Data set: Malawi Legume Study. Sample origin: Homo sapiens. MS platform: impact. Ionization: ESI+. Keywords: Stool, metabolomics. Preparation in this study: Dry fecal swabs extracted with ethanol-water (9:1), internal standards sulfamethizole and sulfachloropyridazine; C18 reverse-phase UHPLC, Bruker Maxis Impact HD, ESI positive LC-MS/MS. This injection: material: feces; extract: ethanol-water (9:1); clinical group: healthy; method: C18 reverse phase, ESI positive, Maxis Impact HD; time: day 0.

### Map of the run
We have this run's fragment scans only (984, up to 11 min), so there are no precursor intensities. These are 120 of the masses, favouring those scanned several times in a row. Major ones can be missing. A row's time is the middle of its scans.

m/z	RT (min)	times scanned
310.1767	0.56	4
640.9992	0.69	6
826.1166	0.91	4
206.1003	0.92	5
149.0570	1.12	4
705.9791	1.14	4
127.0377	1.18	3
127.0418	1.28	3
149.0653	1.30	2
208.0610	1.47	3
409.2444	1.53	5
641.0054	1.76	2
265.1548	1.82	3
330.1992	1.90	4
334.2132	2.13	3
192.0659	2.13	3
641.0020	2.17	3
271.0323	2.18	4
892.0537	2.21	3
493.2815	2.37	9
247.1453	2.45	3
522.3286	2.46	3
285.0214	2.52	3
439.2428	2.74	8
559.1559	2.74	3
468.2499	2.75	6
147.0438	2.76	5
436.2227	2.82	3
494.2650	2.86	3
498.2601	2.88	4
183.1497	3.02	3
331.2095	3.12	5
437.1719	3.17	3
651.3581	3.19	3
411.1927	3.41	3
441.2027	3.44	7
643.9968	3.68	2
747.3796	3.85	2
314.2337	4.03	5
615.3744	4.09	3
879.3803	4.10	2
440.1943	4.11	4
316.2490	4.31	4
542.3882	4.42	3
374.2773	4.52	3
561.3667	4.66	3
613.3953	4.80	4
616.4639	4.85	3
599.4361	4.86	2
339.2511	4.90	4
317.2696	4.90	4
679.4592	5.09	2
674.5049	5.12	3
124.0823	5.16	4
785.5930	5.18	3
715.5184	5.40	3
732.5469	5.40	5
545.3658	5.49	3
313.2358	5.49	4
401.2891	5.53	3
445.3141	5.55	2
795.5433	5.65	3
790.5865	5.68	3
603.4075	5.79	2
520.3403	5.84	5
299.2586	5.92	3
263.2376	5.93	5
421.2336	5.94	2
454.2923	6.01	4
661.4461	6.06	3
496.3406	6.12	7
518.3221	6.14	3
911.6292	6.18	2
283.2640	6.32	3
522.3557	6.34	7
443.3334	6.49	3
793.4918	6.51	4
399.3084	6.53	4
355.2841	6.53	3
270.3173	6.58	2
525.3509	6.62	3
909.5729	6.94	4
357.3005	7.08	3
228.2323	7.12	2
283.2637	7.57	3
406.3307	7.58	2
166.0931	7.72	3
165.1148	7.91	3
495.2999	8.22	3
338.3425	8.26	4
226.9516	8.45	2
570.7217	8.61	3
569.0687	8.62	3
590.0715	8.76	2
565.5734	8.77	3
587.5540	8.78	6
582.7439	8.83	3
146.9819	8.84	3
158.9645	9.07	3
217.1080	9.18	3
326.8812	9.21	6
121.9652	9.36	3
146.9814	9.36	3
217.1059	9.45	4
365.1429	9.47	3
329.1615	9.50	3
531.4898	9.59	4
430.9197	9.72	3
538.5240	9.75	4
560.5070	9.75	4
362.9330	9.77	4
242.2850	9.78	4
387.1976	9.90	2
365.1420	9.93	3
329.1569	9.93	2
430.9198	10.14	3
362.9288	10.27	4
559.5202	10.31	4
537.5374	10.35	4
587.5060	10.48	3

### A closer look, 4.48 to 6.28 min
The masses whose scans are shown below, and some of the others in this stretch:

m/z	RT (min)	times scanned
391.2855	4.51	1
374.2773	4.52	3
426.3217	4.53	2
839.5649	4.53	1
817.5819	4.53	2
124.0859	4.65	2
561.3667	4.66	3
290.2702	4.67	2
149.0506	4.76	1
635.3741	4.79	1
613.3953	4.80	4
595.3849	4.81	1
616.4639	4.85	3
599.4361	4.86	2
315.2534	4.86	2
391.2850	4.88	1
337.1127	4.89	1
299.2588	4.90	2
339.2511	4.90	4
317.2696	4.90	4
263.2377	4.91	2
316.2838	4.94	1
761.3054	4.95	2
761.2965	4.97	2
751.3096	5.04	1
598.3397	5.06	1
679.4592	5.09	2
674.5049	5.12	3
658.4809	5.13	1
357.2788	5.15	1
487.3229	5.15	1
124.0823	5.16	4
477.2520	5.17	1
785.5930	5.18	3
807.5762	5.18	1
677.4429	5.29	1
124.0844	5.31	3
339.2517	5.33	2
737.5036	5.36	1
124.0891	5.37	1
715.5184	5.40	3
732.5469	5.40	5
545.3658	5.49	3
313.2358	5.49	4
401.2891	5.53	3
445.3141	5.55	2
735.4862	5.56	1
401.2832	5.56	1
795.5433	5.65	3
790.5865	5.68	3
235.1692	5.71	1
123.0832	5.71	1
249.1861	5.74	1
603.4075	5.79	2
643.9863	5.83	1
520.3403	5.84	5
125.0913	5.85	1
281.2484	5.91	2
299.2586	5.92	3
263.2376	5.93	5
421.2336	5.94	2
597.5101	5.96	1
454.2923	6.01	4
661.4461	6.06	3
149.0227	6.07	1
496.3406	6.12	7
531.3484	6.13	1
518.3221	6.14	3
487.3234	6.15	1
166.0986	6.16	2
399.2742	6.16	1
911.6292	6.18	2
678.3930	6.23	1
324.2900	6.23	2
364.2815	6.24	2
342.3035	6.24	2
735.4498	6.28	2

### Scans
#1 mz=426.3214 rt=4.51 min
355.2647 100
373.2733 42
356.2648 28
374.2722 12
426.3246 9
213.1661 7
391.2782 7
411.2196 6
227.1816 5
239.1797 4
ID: Tentatively cholic acid, CC(CCC(=O)O)C1CCC2C3C(O)CC4CC(O)CCC4(C)C3CC(O)C12C or a related isomer (C24H40O5, [M+NH4]+). Likely class: Steroids and steroid derivatives. A better scan would help confirm this.
Assigned peaks: 426.3246 C24H44NO5+ (precursor); 374.2722 C23H36NO3+; 373.2733 C24H37O3+ loss of 2 H2O + NH3; 355.2647 C24H35O2+
Structure candidates for C24H40O5 [M+NH4]+, most likely first: 9% cholic acid, CC(CCC(=O)O)C1CCC2C3C(O)CC4CC(O)CCC4(C)C3CC(O)C12C; 5% 1,3,12-Trihydroxycholan-24-oic acid, CC(CCC(=O)O)C1CCC2C3CCC4CC(O)CC(O)C4(C)C3CC(O)C12C; 5% 1beta,3alpha,7alpha-Trihydroxy-5beta-cholan-24-oic Acid, CC(CCC(=O)O)C1CCC2C3C(O)CC4CC(O)CC(O)C4(C)C3CCC12C; 4% avicholic acid, CC(CCC(=O)O)C1C(O)CC2C3C(O)CC4CC(O)CCC4(C)C3CCC21C; 77% something else

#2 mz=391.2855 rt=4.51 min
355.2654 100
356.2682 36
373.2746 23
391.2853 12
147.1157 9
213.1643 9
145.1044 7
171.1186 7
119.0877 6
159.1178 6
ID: Comes out with scan 1, and together they fit one molecule, C24H40O5, as [M+NH4]+ there and [M+H-H2O]+ here. The ion is then C24H39O4+.
Assigned peaks: 391.2853 C24H39O4+ (precursor); 373.2746 C24H37O3+ loss of H2O; 355.2654 C24H35O2+ loss of 2 H2O; 213.1643 C16H21+ loss of C8H18O4; 159.1178 C12H15+; 147.1157 C11H15+

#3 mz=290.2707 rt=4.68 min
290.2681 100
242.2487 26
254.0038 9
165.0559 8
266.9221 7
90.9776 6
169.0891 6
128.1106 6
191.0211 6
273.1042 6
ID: Best ion formula, uncertain: C16H36NO3+. A better scan would help confirm this.

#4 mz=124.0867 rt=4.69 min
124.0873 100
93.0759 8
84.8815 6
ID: Best ion formula, uncertain: C6H10N3+. A better scan would help confirm this.

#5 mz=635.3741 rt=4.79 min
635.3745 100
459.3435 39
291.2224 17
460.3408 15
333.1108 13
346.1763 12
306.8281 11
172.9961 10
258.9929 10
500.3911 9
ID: Best ion formula, uncertain: C33H56NaO10+. A better scan would help confirm this.

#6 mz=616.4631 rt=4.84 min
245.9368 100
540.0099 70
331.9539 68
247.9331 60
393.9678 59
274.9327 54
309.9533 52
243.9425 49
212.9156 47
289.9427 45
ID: Ion formula C30H66NO11+; adduct and structure open. A better scan would help confirm this. Much of the strong signal is not assigned to this ion.

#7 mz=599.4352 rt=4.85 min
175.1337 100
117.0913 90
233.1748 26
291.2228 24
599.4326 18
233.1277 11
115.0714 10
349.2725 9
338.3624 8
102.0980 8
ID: [M+H]+ of C30H62O11; best candidate, uncertain: PPG (10), CC(O)COC(C)COC(C)COC(C)COC(C)COC(C)COC(C)COC(C)COC(C)COC(C)CO. Likely class: Organooxygen compounds.
Assigned peaks: 599.4326 C30H63O11+ (precursor); 233.1748 C12H25O4+; 175.1337 C9H19O3+; 117.0913 C6H13O2+
Structure candidates for C30H62O11 [M+H]+, most likely first: 58% PPG (10), CC(O)COC(C)COC(C)COC(C)COC(C)COC(C)COC(C)COC(C)COC(C)COC(C)CO; 17% CC(O)COC(C)COC(C)COC(C)COC(C)COCC(C)OCC(C)OCC(C)OCC(C)OCC(C)O; 25% something else

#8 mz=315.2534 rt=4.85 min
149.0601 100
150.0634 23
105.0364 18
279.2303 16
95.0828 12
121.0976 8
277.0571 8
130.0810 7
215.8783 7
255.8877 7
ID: Ion C18H35O4+, likely [M+H]+ of C18H34O4; structure open.

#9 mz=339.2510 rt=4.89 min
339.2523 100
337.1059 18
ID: Best ion formula, uncertain: C18H36NaO4+.

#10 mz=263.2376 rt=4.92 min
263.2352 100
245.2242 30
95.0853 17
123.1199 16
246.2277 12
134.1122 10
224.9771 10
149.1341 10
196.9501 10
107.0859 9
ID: Ion formula C18H31O+; adduct and structure open.

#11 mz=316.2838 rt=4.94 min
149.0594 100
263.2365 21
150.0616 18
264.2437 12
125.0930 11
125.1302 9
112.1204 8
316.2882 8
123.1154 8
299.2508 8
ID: Ion formula C18H38NO3+; adduct and structure open. A better scan would help confirm this.

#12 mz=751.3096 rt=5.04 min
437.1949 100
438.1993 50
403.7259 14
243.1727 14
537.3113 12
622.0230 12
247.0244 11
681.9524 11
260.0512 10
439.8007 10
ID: Candidate ion formulas, none certain: C44H47O11+ 0.18.

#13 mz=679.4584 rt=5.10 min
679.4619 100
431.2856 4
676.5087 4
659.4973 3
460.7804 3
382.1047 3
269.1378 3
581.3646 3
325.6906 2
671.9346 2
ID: Best ion formula, uncertain: C33H68NaO12+. Another ion of the same compound would help confirm this.

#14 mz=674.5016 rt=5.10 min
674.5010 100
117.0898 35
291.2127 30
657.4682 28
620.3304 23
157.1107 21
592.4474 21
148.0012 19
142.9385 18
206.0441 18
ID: Best ion formula, uncertain: C33H72NO12+. A better scan would help confirm this.

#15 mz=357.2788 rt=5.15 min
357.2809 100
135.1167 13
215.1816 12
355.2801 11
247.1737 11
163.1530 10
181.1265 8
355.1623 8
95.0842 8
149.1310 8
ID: Ion formula C24H37O2+; adduct and structure open.

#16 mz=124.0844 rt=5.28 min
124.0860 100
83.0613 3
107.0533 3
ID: Best ion formula, uncertain: C4H11N3Na+. A better scan would help confirm this.
Assigned peaks: 124.0860 C4H11N3Na+ (precursor); 83.0613 C4H7N2+

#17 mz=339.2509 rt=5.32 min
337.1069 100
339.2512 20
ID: Best ion formula, uncertain: C18H36NaO4+. A better scan would help confirm this. Much of the strong signal is not assigned to this ion.

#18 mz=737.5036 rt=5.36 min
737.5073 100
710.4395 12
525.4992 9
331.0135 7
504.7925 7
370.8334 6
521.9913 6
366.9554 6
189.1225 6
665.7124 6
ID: Best ion formula, uncertain: C36H74NaO13+. Another ion of the same compound would help confirm this.

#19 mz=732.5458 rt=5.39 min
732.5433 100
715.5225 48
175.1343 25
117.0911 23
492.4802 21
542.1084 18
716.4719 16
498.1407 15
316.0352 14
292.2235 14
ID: Best ion formula, uncertain: C36H78NO13+. A better scan would help confirm this.

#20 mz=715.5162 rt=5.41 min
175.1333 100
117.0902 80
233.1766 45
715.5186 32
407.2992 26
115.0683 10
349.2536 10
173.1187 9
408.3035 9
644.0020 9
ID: Likely PPG (12), CC(O)COC(C)COC(C)COC(C)COC(C)COC(C)COC(C)COC(C)COC(C)COC(C)COC(C)COC(C)CO (C36H74O13, [M+H]+).
Assigned peaks: 715.5186 C36H75O13+ (precursor); 407.2992 C21H43O7+; 349.2536 C25H33O+; 233.1766 C12H25O4+; 175.1333 C9H19O3+; 173.1187 C9H17O3+; 117.0902 C6H13O2+
Structure candidates for C36H74O13 [M+H]+, most likely first: 81% PPG (12), CC(O)COC(C)COC(C)COC(C)COC(C)COC(C)COC(C)COC(C)COC(C)COC(C)COC(C)COC(C)CO; 19% something else

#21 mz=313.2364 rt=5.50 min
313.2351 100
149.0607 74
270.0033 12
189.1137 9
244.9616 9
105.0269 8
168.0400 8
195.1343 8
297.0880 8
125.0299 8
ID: Best ion formula, uncertain: C18H33O4+. A better scan would help confirm this.
Assigned peaks: 313.2351 C18H33O4+ (precursor); 189.1137 C9H17O4+ loss of C9H16; 149.0607 C9H9O2+

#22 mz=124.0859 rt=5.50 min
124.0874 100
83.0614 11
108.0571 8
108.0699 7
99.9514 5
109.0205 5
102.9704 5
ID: Best ion formula, uncertain: C6H10N3+. A better scan would help confirm this.

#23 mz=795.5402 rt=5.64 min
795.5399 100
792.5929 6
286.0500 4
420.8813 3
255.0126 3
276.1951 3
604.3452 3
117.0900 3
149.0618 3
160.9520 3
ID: Best ion formula, uncertain: C39H80NaO14+. Another ion of the same compound would help confirm this.

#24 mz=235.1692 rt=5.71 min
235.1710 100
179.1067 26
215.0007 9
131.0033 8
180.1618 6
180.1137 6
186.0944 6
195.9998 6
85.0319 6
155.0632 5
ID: Ion C15H23O2+, likely [M+H]+ of C15H22O2; structure open.

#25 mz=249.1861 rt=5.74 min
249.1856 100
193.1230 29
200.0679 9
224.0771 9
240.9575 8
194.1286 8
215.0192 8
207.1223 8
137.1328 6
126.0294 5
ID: Ion formula C16H25O2+; adduct and structure open. A better scan would help confirm this.

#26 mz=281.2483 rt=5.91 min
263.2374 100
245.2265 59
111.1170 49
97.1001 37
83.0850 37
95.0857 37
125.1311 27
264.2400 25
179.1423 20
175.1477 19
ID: Ion C18H33O2+, likely [M+H]+ of C18H32O2; structure open. Likely class: Fatty Acyls.
Assigned peaks: 263.2374 C18H31O+ loss of H2O; 245.2265 C18H29+ loss of 2 H2O; 179.1423 C12H19O+ loss of C6H14O; 111.1170 C8H15+ loss of C10H18O2; 97.1001 C7H13+ loss of C11H20O2; 95.0857 C7H11+ loss of C11H22O2; 83.0850 C6H11+ loss of C12H22O2

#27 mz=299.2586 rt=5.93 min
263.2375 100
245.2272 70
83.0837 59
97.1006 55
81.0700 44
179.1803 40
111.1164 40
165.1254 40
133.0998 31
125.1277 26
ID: Ion formula C18H35O3+; adduct and structure open.
Assigned peaks: 263.2375 C18H31O+ loss of 2 H2O; 245.2272 C18H29+ loss of 3 H2O; 179.1803 C13H23+ loss of C5H12O3; 111.1164 C8H15+ loss of C10H20O3; 97.1006 C7H13+; 81.0700 C6H9+

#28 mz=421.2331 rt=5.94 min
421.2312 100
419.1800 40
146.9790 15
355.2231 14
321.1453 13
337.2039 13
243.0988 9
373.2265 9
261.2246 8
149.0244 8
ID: Best ion formula, uncertain: C18H39NaO7P+.

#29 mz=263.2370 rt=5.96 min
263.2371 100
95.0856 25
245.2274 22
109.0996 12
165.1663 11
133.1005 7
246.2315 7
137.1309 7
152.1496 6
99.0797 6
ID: Appears at about the same time as scan 26, and the two masses fit one molecule, C18H32O2, as [M+H]+ there and [M+H-H2O]+ here. So this ion is probably C18H31O+.

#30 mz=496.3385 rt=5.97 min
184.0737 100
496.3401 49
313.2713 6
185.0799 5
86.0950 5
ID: Level 3: LPC 16:0 | C24H50NO7P | [M+H]+. Branching and the place of the chain on the backbone are not determined.
Assigned peaks: 496.3401 C24H51NO7P+ (precursor); 184.0737 C5H15NO4P+

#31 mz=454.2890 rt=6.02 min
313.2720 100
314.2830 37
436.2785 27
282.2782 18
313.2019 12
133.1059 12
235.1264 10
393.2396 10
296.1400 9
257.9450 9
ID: Probably LPE 16:0, C21H44NO7P, as [M+H]+. A better scan would help confirm this.
Assigned peaks: 393.2396 C19H38O6P+ loss of C2H7NO; 313.2720 C19H37O3+ loss of C2H8NO4P; 282.2782 C18H36NO+ loss of C3H9O6P

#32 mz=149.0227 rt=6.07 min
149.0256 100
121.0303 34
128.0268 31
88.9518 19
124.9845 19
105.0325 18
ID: Best ion formula, uncertain: C8H5O3+. A better scan would help confirm this.

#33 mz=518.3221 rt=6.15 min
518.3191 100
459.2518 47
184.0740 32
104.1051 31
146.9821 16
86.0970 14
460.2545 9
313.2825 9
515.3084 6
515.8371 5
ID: Elutes with scan 30, and the two masses fit one molecule, C24H50NO7P, as [M+H]+ there and [M+Na]+ here. Probably LPC 16:0, C24H50NO7P, as [M+Na]+.
Assigned peaks: 518.3191 C24H50NNaO7P+ (precursor); 459.2518 C21H41NaO7P+ loss of C3H9N; 146.9821 C2H5NaO4P+; 86.0970 C5H12N+

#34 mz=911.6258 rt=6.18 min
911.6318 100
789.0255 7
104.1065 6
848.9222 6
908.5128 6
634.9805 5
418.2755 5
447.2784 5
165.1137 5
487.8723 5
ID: Ion formula C45H92NaO16+; adduct and structure open. Another ion of the same compound would help confirm this.

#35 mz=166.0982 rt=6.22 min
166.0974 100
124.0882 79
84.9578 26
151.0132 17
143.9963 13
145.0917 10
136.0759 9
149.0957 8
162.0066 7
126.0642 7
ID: Best ion formula, uncertain: C8H12N3O+. A better scan would help confirm this.

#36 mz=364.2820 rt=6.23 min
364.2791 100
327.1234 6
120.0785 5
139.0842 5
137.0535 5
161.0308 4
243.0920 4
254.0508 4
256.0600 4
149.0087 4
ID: Ion formula C20H39NNaO3+; adduct and structure open. Another ion of the same compound would help confirm this.

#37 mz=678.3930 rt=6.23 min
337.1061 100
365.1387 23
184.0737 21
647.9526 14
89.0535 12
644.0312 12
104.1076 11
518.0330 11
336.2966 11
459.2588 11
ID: Fragments with one fitting formula: 104.1076 C5H14NO+.

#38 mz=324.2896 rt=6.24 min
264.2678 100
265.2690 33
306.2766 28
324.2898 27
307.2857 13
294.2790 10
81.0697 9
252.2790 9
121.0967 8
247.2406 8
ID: Ion formula C20H38NO2+; adduct and structure open. A better scan would help confirm this.
Assigned peaks: 324.2898 C20H38NO2+ (precursor); 294.2790 C19H36NO+ loss of CH2O; 264.2678 C18H34N+ loss of C2H4O2; 247.2406 C18H31+ loss of C2H7NO2; 81.0697 C6H9+

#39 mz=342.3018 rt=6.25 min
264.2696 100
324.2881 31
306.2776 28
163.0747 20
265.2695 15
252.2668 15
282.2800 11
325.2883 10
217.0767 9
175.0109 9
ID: Tentatively the lipid Cer 20:1;O2 (C20H39NO3, [M+H]+).
Assigned peaks: 324.2881 C20H38NO2+ loss of H2O; 306.2776 C20H36NO+ loss of 2 H2O; 282.2800 C18H36NO+ loss of C2H4O2; 264.2696 C18H34N+ loss of C2H6O3; 252.2668 C17H34N+ loss of C3H6O3

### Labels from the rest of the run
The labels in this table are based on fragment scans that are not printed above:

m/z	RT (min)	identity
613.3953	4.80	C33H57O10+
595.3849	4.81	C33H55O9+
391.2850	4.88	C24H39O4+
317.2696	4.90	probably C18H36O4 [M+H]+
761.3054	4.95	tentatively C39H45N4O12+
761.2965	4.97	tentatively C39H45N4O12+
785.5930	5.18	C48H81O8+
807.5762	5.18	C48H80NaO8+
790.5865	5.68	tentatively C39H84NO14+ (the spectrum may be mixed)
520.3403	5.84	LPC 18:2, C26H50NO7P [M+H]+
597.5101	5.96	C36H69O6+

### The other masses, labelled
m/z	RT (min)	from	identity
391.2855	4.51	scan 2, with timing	probably [M+H-H2O]+ of the molecule that gives 426.3217 (tentatively cholic acid or an isomer)
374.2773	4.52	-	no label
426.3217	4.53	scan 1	tentatively cholic acid or an isomer, C24H40O5 [M+NH4]+
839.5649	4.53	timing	probably [2M+Na]+ of the molecule that gives 426.3217 (tentatively cholic acid or an isomer)
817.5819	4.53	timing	probably [2M+H]+ of the molecule that gives 426.3217 (tentatively cholic acid or an isomer)
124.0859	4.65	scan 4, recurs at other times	tentatively C6H10N3+ (perhaps background, or a peak's tail)
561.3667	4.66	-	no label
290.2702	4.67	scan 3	tentatively C16H36NO3+
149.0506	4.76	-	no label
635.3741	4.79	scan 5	tentatively C33H56NaO10+
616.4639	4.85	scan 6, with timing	probably [M+NH4]+ of the molecule that gives 599.4361 (tentatively PPG (10)), usually a lab contaminant
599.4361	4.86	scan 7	tentatively PPG (10), C30H62O11 [M+H]+, usually a lab contaminant
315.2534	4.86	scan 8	probably C18H34O4 [M+H]+
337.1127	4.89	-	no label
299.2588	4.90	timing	probably [M+H-H2O]+ of the molecule that gives 317.2696 (C18H36O4)
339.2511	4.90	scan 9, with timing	probably [M+Na]+ of the molecule that gives 317.2696 (C18H36O4)
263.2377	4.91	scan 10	probably C18H31O+
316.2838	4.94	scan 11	probably C18H38NO3+
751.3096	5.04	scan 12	no label
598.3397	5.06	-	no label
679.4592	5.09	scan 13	tentatively C33H68NaO12+
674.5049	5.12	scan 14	tentatively C33H72NO12+
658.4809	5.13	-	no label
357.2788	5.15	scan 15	probably C24H37O2+
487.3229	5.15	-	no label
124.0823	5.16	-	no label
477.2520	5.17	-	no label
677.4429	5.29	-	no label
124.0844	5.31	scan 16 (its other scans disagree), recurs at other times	tentatively C4H11N3Na+ (perhaps background, or a peak's tail)
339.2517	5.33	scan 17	tentatively C18H36NaO4+ (the spectrum may be mixed)
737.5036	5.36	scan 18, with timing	probably [M+Na]+ of the molecule that gives 715.5184 (likely PPG (12)), usually a lab contaminant
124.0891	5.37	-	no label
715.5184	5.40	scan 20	likely PPG (12), C36H74O13 [M+H]+, usually a lab contaminant
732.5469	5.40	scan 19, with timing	probably [M+NH4]+ of the molecule that gives 715.5184 (likely PPG (12)), usually a lab contaminant
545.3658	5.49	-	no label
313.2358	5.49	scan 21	tentatively C18H33O4+
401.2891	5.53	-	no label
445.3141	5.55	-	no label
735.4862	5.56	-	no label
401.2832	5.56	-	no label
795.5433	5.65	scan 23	tentatively C39H80NaO14+
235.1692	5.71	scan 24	probably C15H22O2 [M+H]+
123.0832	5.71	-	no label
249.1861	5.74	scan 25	probably C16H25O2+
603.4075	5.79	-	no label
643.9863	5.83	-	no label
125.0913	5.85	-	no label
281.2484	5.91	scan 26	probably C18H32O2 [M+H]+
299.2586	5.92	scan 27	C18H35O3+
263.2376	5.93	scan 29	probably C18H31O+
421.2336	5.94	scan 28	tentatively C18H39NaO7P+
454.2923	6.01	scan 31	likely LPE 16:0, C21H44NO7P [M+H]+
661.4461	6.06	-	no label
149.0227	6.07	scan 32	tentatively C8H5O3+
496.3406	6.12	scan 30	LPC 16:0, C24H50NO7P [M+H]+
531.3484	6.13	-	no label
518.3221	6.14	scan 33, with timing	probably [M+Na]+ of the molecule that gives 496.3406 (LPC 16:0)
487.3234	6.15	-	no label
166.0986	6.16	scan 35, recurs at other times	tentatively C8H12N3O+ (perhaps background, or a peak's tail)
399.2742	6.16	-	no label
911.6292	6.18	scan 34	probably C45H92NaO16+
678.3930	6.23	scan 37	no label
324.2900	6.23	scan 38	probably C20H38NO2+
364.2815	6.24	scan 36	probably C20H39NNaO3+
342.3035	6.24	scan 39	tentatively Cer 20:1;O2, C20H39NO3 [M+H]+
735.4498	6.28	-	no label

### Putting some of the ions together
- At 4.53 min, 4 masses probably come from one molecule, tentatively cholic acid or an isomer (C24H40O5): 426.3217 [M+NH4]+, 391.2855 [M+H-H2O]+, 817.5819 [2M+H]+ and 839.5649 [2M+Na]+.
- At 4.86 min, 2 masses probably come from one molecule, tentatively PPG (10) (C30H62O11), usually a lab contaminant: 599.4361 [M+H]+ and 616.4639 [M+NH4]+.
- At 4.90 min, 3 masses probably come from one molecule, C18H36O4: 317.2696 [M+H]+, 339.2511 [M+Na]+ and 299.2588 [M+H-H2O]+.
- At 5.40 min, 3 masses probably come from one molecule, likely PPG (12) (C36H74O13), usually a lab contaminant: 715.5184 [M+H]+, 737.5036 [M+Na]+ and 732.5469 [M+NH4]+.
- At 6.12 min, 2 masses probably come from one molecule, LPC 16:0 (C24H50NO7P): 496.3406 [M+H]+ and 518.3221 [M+Na]+.